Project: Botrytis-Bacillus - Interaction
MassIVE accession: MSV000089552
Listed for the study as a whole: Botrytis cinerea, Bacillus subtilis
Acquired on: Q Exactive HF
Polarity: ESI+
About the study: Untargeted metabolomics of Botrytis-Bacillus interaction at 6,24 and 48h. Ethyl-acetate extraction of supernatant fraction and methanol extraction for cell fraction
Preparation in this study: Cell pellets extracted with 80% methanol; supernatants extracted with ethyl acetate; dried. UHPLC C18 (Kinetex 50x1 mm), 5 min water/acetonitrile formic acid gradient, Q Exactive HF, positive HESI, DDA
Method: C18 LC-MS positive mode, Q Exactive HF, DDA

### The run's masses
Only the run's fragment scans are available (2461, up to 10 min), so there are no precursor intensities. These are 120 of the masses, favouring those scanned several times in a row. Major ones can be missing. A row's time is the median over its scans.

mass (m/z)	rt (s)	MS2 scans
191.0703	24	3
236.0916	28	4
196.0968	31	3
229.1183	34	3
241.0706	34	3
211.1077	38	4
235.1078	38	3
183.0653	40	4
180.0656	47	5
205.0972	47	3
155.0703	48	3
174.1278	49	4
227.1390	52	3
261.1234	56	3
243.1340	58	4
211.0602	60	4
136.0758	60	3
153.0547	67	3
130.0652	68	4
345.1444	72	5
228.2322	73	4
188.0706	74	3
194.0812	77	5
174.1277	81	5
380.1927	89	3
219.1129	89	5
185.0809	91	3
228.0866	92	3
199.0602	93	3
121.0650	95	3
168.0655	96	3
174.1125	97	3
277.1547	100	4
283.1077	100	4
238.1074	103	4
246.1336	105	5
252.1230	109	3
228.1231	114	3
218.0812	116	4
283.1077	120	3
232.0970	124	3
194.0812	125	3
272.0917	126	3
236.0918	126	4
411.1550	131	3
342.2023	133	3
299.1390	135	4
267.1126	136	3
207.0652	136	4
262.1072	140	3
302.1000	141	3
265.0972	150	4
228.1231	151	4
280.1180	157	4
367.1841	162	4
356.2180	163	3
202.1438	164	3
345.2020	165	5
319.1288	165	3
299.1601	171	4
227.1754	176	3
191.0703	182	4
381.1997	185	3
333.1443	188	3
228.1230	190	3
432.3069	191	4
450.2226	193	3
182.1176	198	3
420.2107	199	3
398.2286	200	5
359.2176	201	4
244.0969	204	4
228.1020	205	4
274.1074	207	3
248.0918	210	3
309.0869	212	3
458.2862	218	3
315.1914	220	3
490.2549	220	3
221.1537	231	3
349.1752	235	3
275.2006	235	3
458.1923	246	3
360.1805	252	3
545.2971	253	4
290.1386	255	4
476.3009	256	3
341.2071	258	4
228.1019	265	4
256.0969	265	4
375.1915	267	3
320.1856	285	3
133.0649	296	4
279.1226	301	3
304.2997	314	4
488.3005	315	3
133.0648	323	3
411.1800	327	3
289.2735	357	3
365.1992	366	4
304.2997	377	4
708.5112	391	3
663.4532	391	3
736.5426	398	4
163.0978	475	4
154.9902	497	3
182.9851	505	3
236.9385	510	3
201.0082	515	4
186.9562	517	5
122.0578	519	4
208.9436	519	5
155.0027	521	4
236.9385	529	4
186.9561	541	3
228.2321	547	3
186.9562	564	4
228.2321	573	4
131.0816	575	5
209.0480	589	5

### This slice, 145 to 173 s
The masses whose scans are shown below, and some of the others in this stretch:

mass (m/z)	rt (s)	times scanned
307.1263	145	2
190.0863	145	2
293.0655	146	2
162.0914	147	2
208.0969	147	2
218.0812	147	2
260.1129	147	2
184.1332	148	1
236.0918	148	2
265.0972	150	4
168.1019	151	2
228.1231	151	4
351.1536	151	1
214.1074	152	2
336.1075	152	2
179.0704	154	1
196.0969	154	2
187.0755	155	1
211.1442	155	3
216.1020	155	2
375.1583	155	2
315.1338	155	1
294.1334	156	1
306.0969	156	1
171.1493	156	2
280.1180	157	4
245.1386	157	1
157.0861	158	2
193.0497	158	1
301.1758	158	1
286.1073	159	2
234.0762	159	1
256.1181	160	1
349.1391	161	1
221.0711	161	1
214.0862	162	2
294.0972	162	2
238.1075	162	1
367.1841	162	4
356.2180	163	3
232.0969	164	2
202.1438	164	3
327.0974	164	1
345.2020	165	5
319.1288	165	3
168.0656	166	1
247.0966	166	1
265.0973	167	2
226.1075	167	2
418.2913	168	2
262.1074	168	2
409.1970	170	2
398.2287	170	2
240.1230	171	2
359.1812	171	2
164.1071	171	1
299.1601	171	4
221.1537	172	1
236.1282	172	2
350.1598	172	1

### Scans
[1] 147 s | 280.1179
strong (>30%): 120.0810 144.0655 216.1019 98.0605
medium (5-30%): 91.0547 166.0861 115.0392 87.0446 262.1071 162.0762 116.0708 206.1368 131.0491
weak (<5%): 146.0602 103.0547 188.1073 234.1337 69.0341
Ion C14H18NO5+, likely [M+H]+ of C14H17NO5; structure open.
Peak assignments:
262.1071 C14H16NO4+
216.1019 C13H14NO2+
166.0861 C9H12NO2+
162.0762 C6H12NO4+
146.0602 C9H8NO+
144.0655 C6H10NO3+
131.0491 C9H7O+
120.0810 C8H10N+
116.0708 C5H10NO2+
115.0392 C5H7O3+
103.0547 C8H7+
98.0605 C5H8NO+
91.0547 C7H7+
87.0446 C4H7O2+
Chance of each structure for C14H17NO5 [M+H]+:
2-[(2-phenylacetyl)amino]hexanedioic acid, O=C(O)CCCC(NC(=O)Cc1ccccc1)C(=O)O 0.17
5-[[(1S)-1-carboxy-2-phenylethyl]amino]-5-oxopentanoic acid, O=C(O)CCCC(=O)NC(Cc1ccccc1)C(=O)O 0.03
none of these 0.80

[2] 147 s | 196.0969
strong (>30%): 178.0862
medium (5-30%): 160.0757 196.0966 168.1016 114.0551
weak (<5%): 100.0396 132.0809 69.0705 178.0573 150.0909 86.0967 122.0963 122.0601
Ion C10H14NO3+, likely [M+H]+ of C10H13NO3; structure open.
Peak assignments:
196.0966 precursor
178.0862 C10H12NO2+
168.1016 C9H14NO2+
160.0757 C10H10NO+
114.0551 C5H8NO2+
100.0396 C4H6NO2+
Chance of each structure for C10H13NO3 [M+H]+:
CCCNc1c(O)cccc1C(=O)O 0.10
2-(4-hydroxyanilino)butanoic acid, CCC(Nc1ccc(O)cc1)C(=O)O 0.04
none of these 0.86

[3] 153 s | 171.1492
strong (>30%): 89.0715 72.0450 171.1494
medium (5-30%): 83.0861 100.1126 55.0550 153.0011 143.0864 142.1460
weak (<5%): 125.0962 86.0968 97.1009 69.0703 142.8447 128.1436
Ion C9H19N2O+, likely [M+H]+ of C9H18N2O; structure open.
Peak assignments:
171.1494 precursor
100.1126 C6H14N+
89.0715 C3H9N2O+
83.0861 C6H11+
72.0450 C3H6NO+
55.0550 C4H7+
Chance of each structure for C9H18N2O [M+H]+:
3-Cyclohexyl-1,1-dimethylurea, CN(C)C(=O)NC1CCCCC1 0.27
none of these 0.73

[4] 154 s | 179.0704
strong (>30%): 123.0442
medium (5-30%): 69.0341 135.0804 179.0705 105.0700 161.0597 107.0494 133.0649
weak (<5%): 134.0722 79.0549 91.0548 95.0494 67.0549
Ion formula C10H11O3+; adduct and structure open.
Peak assignments:
179.0705 precursor
161.0597 C10H9O2+
135.0804 C9H11O+
133.0649 C9H9O+
123.0442 C7H7O2+
107.0494 C7H7O+
105.0700 C8H9+
69.0341 C4H5O+

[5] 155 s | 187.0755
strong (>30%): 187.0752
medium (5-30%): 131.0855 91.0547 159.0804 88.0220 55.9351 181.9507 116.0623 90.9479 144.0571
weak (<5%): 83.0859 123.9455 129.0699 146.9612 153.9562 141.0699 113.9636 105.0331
Ion formula probably C12H11O2+.
Peak assignments:
187.0752 precursor
159.0804 C11H11O+
144.0571 C10H8O+•
141.0699 C11H9+
131.0855 C10H11+
129.0699 C10H9+
116.0623 C9H8+•
105.0331 C7H5O+
91.0547 C7H7+

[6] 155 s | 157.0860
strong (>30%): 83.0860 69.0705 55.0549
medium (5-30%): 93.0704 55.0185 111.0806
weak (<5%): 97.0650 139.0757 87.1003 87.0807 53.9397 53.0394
Ion formula C8H13O3+; adduct and structure open.
Peak assignments:
139.0757 C8H11O2+
111.0806 C7H11O+
97.0650 C6H9O+
93.0704 C7H9+
83.0860 C6H11+
69.0705 C5H9+
55.0549 C4H7+
55.0185 C3H3O+

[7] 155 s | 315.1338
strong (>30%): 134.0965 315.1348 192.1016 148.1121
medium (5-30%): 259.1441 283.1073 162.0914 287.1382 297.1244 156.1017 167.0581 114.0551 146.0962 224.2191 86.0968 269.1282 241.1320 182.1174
Ion formula probably C17H19N2O4+.
Peak assignments:
315.1348 precursor
297.1244 C17H17N2O3+
269.1282 C16H17N2O2+
259.1441 C15H19N2O2+
192.1016 C11H14NO2+
167.0581 C8H9NO3+•
162.0914 C10H12NO+
156.1017 C8H14NO2+
148.1121 C10H14N+
146.0962 C10H12N+
134.0965 C9H12N+
114.0551 C5H8NO2+
86.0968 C5H12N+

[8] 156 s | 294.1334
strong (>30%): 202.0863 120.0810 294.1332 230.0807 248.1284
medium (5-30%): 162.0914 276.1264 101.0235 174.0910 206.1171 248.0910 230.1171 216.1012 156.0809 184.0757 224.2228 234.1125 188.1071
Ion C15H20NO5+, likely [M+H]+ of C15H19NO5; structure open.
Peak assignments:
294.1332 precursor
248.1284 C14H18NO3+
234.1125 C13H16NO3+
230.0807 C13H12NO3+
206.1171 C12H16NO2+
202.0863 C12H12NO2+
188.1071 C12H14NO+
184.0757 C12H10NO+
174.0910 C11H12NO+
162.0914 C10H12NO+
156.0809 C11H10N+
120.0810 C8H10N+
101.0235 C4H5O3+
Chance of each structure for C15H19NO5 [M+H]+:
2-[(4-ethoxy-4-oxobutanoyl)amino]-3-phenylpropanoic acid, CCOC(=O)CCC(=O)NC(Cc1ccccc1)C(=O)O 0.33
none of these 0.67

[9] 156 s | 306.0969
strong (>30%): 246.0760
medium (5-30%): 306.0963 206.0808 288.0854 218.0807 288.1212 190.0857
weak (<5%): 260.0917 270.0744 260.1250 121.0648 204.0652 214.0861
Ion C15H16NO6+, likely [M+H]+ of C15H15NO6; structure open.
Peak assignments:
306.0963 precursor
260.0917 C14H14NO4+
246.0760 C13H12NO4+
218.0807 C12H12NO3+
206.0808 C11H12NO3+
190.0857 C11H12NO2+

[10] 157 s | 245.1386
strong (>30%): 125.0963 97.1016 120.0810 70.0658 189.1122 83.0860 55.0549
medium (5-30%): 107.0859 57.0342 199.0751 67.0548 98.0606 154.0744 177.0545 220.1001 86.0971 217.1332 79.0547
Neutral losses: C6H10O5 to 83.0860. Small ions: 125.0963 C8H13O+, 120.0810 C8H10N+, 107.0859 C8H11+, 98.0606 C5H8NO+, 97.1016 C7H13+, 86.0971 C5H12N+, 83.0860 C6H11+, 79.0547 C6H7+, 70.0658 C4H8N+, 67.0548 C5H7+.

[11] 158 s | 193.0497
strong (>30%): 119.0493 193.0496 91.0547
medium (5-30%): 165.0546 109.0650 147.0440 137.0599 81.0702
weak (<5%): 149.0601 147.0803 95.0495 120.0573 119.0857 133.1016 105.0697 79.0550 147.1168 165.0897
Ion formula C10H9O4+; adduct and structure open.
Peak assignments:
193.0496 precursor
165.0546 C9H9O3+
149.0601 C9H9O2+
147.0440 C9H7O2+
137.0599 C8H9O2+
119.0493 C8H7O+
109.0650 C7H9O+
91.0547 C7H7+

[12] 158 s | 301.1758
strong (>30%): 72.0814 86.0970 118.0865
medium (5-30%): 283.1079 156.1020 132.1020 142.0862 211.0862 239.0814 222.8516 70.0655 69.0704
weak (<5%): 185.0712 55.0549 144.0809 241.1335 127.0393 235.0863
Ion C14H25N2O5+, likely [M+H]+ of C14H24N2O5; structure open. Class: Carboxylic acids and derivatives.
Peak assignments:
185.0712 C11H9N2O+
156.1020 C8H14NO2+
142.0862 C7H12NO2+
132.1020 C6H14NO2+
118.0865 C5H12NO2+
86.0970 C5H12N+
72.0814 C4H10N+
70.0655 C4H8N+
69.0704 C5H9+
55.0549 C4H7+

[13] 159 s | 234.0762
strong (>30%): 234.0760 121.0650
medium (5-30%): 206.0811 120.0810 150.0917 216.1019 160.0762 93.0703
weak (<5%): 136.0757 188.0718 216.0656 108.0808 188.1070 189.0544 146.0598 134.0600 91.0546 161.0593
Ion formula C12H12NO4+; adduct and structure open.
Peak assignments:
234.0760 precursor
216.0656 C12H10NO3+
206.0811 C11H12NO3+
188.0718 C11H10NO2+
160.0762 C10H10NO+
150.0917 C9H12NO+
136.0757 C8H10NO+
121.0650 C8H9O+
120.0810 C8H10N+
93.0703 C7H9+

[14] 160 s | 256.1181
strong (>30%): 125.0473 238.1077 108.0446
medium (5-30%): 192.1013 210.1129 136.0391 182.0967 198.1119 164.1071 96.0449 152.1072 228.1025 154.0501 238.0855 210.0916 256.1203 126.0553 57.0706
Ion C12H18NO5+, likely [M+H]+ of C12H17NO5; structure open.
Peak assignments:
256.1203 precursor
238.1077 C12H16NO4+
210.1129 C11H16NO3+
164.1071 C10H14NO+
154.0501 C7H8NO3+
152.1072 C9H14NO+
136.0391 C7H6NO2+
126.0553 C6H8NO2+
125.0473 C6H7NO2+•
108.0446 C6H6NO+
96.0449 C5H6NO+
57.0706 C4H9+

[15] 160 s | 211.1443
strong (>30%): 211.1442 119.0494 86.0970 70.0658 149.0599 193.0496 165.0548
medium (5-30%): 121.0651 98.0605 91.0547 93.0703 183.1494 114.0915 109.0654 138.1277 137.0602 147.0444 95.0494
Likely Cyclo(proline-leucine), CC(C)CC1NC(=O)C2CCCN2C1=O or a close isomer (C11H18N2O2, [M+H]+).
Peak assignments:
211.1442 precursor
183.1494 C10H19N2O+
138.1277 C9H16N+
137.0602 C8H9O2+
121.0651 C8H9O+
119.0494 C8H7O+
114.0915 C6H12NO+
109.0654 C7H9O+
98.0605 C5H8NO+
95.0494 C6H7O+
93.0703 C7H9+
91.0547 C7H7+
86.0970 C5H12N+
70.0658 C4H8N+
Chance of each structure for C11H18N2O2 [M+H]+:
Cyclo(proline-leucine), CC(C)CC1NC(=O)C2CCCN2C1=O 0.46
none of these 0.54

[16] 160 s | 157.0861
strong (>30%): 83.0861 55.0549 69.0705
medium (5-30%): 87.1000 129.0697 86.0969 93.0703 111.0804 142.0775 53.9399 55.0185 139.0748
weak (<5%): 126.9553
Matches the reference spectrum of Suberic acid. Formula C8H14O4, ion [M+H-H2O]+, structure O=C(O)CCCCCCC(=O)O. A positional isomer or stereoisomer could give the same spectrum.
Peak assignments:
111.0804 C7H11O+
93.0703 C7H9+
83.0861 C6H11+
69.0705 C5H9+
55.0549 C4H7+
55.0185 C3H3O+

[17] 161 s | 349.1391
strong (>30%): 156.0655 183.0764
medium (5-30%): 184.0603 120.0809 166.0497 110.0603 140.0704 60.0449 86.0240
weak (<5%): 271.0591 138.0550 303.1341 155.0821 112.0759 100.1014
Ion formula probably C17H21N2O6+. Another ion of the same compound would help confirm this.
Peak assignments:
184.0603 C8H10NO4+
183.0764 C8H11N2O3+
166.0497 C8H8NO3+
156.0655 C7H10NO3+
140.0704 C7H10NO2+
138.0550 C7H8NO2+
120.0809 C8H10N+
110.0603 C6H8NO+
86.0240 C3H4NO2+
60.0449 C2H6NO+

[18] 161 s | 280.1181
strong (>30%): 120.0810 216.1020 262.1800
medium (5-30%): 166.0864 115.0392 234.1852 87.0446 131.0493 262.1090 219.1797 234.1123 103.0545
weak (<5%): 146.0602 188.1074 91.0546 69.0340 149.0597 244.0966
Ion C14H18NO5+, likely [M+H]+ of C14H17NO5; structure open.
Peak assignments:
234.1123 C13H16NO3+
216.1020 C13H14NO2+
188.1074 C12H14NO+
166.0864 C9H12NO2+
146.0602 C9H8NO+
131.0493 C9H7O+
120.0810 C8H10N+
115.0392 C5H7O3+
103.0545 C8H7+
91.0546 C7H7+
87.0446 C4H7O2+
Chance of each structure for C14H17NO5 [M+H]+:
5-[[(1S)-1-carboxy-2-phenylethyl]amino]-5-oxopentanoic acid, O=C(O)CCCC(=O)NC(Cc1ccccc1)C(=O)O 0.14
CC(CC(=O)NC(Cc1ccccc1)C(=O)O)C(=O)O (in silico) 0.04
CC(CC(=O)O)C(=O)NC(Cc1ccccc1)C(=O)O (in silico) 0.04
none of these 0.78

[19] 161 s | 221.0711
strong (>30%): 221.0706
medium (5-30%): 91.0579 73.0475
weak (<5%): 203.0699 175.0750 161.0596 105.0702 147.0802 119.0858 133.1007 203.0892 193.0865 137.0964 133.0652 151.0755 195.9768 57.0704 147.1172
Small ions: 119.0858 C9H11+, 105.0702 C8H9+.

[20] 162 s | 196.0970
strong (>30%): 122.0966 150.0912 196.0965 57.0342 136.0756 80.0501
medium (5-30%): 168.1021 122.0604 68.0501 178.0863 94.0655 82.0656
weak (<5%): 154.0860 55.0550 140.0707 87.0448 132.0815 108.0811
Ion C10H14NO3+, likely [M+H]+ of C10H13NO3; structure open.
Peak assignments:
196.0965 precursor
178.0863 C10H12NO2+
168.1021 C9H14NO2+
154.0860 C8H12NO2+
150.0912 C9H12NO+
136.0756 C8H10NO+
122.0966 C8H12N+
122.0604 C7H8NO+
94.0655 C6H8N+
82.0656 C5H8N+
80.0501 C5H6N+
68.0501 C4H6N+
57.0342 C3H5O+
Chance of each structure for C10H13NO3 [M+H]+:
3-(3-propanoylpyrrol-1-yl)propanoic acid, CCC(=O)c1ccn(CCC(=O)O)c1 0.19
3-(4-ethyl-5-formyl-1H-pyrrol-3-yl)propanoic acid, CCc1c(CCC(=O)O)c[nH]c1C=O 0.04
none of these 0.77

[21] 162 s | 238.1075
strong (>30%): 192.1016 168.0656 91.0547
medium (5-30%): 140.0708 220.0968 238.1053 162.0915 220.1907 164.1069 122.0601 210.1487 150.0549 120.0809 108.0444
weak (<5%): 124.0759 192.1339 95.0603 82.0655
Ion C12H16NO4+, likely [M+H]+ of C12H15NO4; structure open.
Peak assignments:
238.1053 precursor
220.0968 C12H14NO3+
192.1016 C11H14NO2+
168.0656 C8H10NO3+
164.1069 C10H14NO+
162.0915 C10H12NO+
150.0549 C8H8NO2+
140.0708 C7H10NO2+
124.0759 C7H10NO+
122.0601 C7H8NO+
120.0809 C8H10N+
108.0444 C6H6NO+
91.0547 C7H7+

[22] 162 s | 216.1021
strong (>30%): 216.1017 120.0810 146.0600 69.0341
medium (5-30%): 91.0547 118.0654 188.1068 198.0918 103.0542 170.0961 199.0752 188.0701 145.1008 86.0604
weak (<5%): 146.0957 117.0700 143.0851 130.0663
Ion formula C13H14NO2+; adduct and structure open.
Peak assignments:
216.1017 precursor
199.0752 C13H11O2+
198.0918 C13H12NO+
188.1068 C12H14NO+
188.0701 C11H10NO2+
170.0961 C12H12N+
146.0600 C9H8NO+
145.1008 C11H13+
143.0851 C11H11+
130.0663 C9H8N+
120.0810 C8H10N+
118.0654 C8H8N+
117.0700 C9H9+
103.0542 C8H7+
91.0547 C7H7+
86.0604 C4H8NO+
69.0341 C4H5O+

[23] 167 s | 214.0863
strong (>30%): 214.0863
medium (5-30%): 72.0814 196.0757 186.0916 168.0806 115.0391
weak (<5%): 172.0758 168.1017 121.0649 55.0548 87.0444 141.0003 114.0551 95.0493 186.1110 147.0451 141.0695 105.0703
Ion formula C13H12NO2+; adduct and structure open.
Peak assignments:
214.0863 precursor
196.0757 C13H10NO+
186.0916 C12H12NO+
172.0758 C11H10NO+
168.0806 C12H10N+
147.0451 C9H7O2+
121.0649 C8H9O+
114.0551 C5H8NO2+
95.0493 C6H7O+
87.0444 C4H7O2+
55.0548 C4H7+

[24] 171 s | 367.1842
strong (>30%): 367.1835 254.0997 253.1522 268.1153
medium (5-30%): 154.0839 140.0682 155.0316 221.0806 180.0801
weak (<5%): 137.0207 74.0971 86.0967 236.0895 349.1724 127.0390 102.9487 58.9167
Ion C16H28N2NaO6+, likely [M+Na]+ of C16H28N2O6; structure open.
Peak assignments:
367.1835 precursor
268.1153 C11H19NNaO5+
254.0997 C10H17NNaO5+
253.1522 C11H22N2NaO3+
155.0316 C5H8NaO4+
154.0839 C6H13NNaO2+
140.0682 C5H11NNaO2+
137.0207 C5H6NaO3+
74.0971 C4H12N+
Chance of each structure for C16H28N2O6 [M+Na]+:
CC(C)CC(NC(=O)CCCC(=O)O)C(=O)NC(C(=O)O)C(C)C (in silico) 0.07
CC(C)CC(NC(=O)C(NC(=O)CCCC(=O)O)C(C)C)C(=O)O (in silico) 0.03
none of these 0.90

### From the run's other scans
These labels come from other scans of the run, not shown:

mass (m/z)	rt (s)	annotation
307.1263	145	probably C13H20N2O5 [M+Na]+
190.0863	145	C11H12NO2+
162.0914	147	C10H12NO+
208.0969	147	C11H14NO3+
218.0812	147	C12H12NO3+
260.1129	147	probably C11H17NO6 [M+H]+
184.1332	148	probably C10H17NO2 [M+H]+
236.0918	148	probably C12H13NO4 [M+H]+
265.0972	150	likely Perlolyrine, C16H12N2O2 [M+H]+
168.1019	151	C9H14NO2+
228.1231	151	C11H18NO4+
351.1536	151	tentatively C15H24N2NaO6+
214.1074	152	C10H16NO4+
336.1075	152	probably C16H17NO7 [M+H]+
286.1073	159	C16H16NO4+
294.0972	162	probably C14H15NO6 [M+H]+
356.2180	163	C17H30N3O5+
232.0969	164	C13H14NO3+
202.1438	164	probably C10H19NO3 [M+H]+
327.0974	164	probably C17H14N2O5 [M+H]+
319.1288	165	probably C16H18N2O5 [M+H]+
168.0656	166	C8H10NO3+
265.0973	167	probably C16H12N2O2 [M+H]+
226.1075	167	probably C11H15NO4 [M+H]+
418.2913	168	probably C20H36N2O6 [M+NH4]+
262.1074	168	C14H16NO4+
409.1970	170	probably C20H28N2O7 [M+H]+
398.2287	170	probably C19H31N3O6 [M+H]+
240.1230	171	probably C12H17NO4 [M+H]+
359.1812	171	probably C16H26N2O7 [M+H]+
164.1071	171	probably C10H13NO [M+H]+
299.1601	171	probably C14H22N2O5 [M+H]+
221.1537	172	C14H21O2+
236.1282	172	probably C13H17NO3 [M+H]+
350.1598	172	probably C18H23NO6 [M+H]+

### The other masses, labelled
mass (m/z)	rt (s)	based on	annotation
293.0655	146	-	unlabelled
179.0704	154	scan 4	C10H11O3+
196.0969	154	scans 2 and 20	probably C10H13NO3 [M+H]+
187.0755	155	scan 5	tentatively C12H11O2+
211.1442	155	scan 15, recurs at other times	likely Cyclo(proline-leucine) or an isomer, C11H18N2O2 [M+H]+ (perhaps background, or a peak's tail)
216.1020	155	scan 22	C13H14NO2+
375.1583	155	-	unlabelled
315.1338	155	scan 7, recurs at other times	tentatively C17H19N2O4+ (perhaps background, or a peak's tail)
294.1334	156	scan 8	probably C15H19NO5 [M+H]+
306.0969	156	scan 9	probably C15H15NO6 [M+H]+
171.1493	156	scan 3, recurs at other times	probably C9H18N2O [M+H]+ (perhaps background, or a peak's tail)
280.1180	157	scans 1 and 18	probably C14H17NO5 [M+H]+
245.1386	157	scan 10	unlabelled
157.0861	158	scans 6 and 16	putatively Suberic acid, C8H14O4 [M+H-H2O]+
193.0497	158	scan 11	C10H9O4+
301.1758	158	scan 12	probably C14H24N2O5 [M+H]+
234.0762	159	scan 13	C12H12NO4+
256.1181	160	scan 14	probably C12H17NO5 [M+H]+
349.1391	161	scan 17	tentatively C17H21N2O6+
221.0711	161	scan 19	unlabelled
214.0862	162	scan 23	C13H12NO2+
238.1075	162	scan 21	probably C12H15NO4 [M+H]+
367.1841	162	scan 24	probably C16H28N2O6 [M+Na]+
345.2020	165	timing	probably [M+H]+ of the molecule that gives 367.1841 (C16H28N2O6)
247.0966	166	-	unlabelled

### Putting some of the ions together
- At 162 s, 2 masses probably come from one molecule, C16H28N2O6: 367.1841 [M+Na]+ and 345.2020 [M+H]+.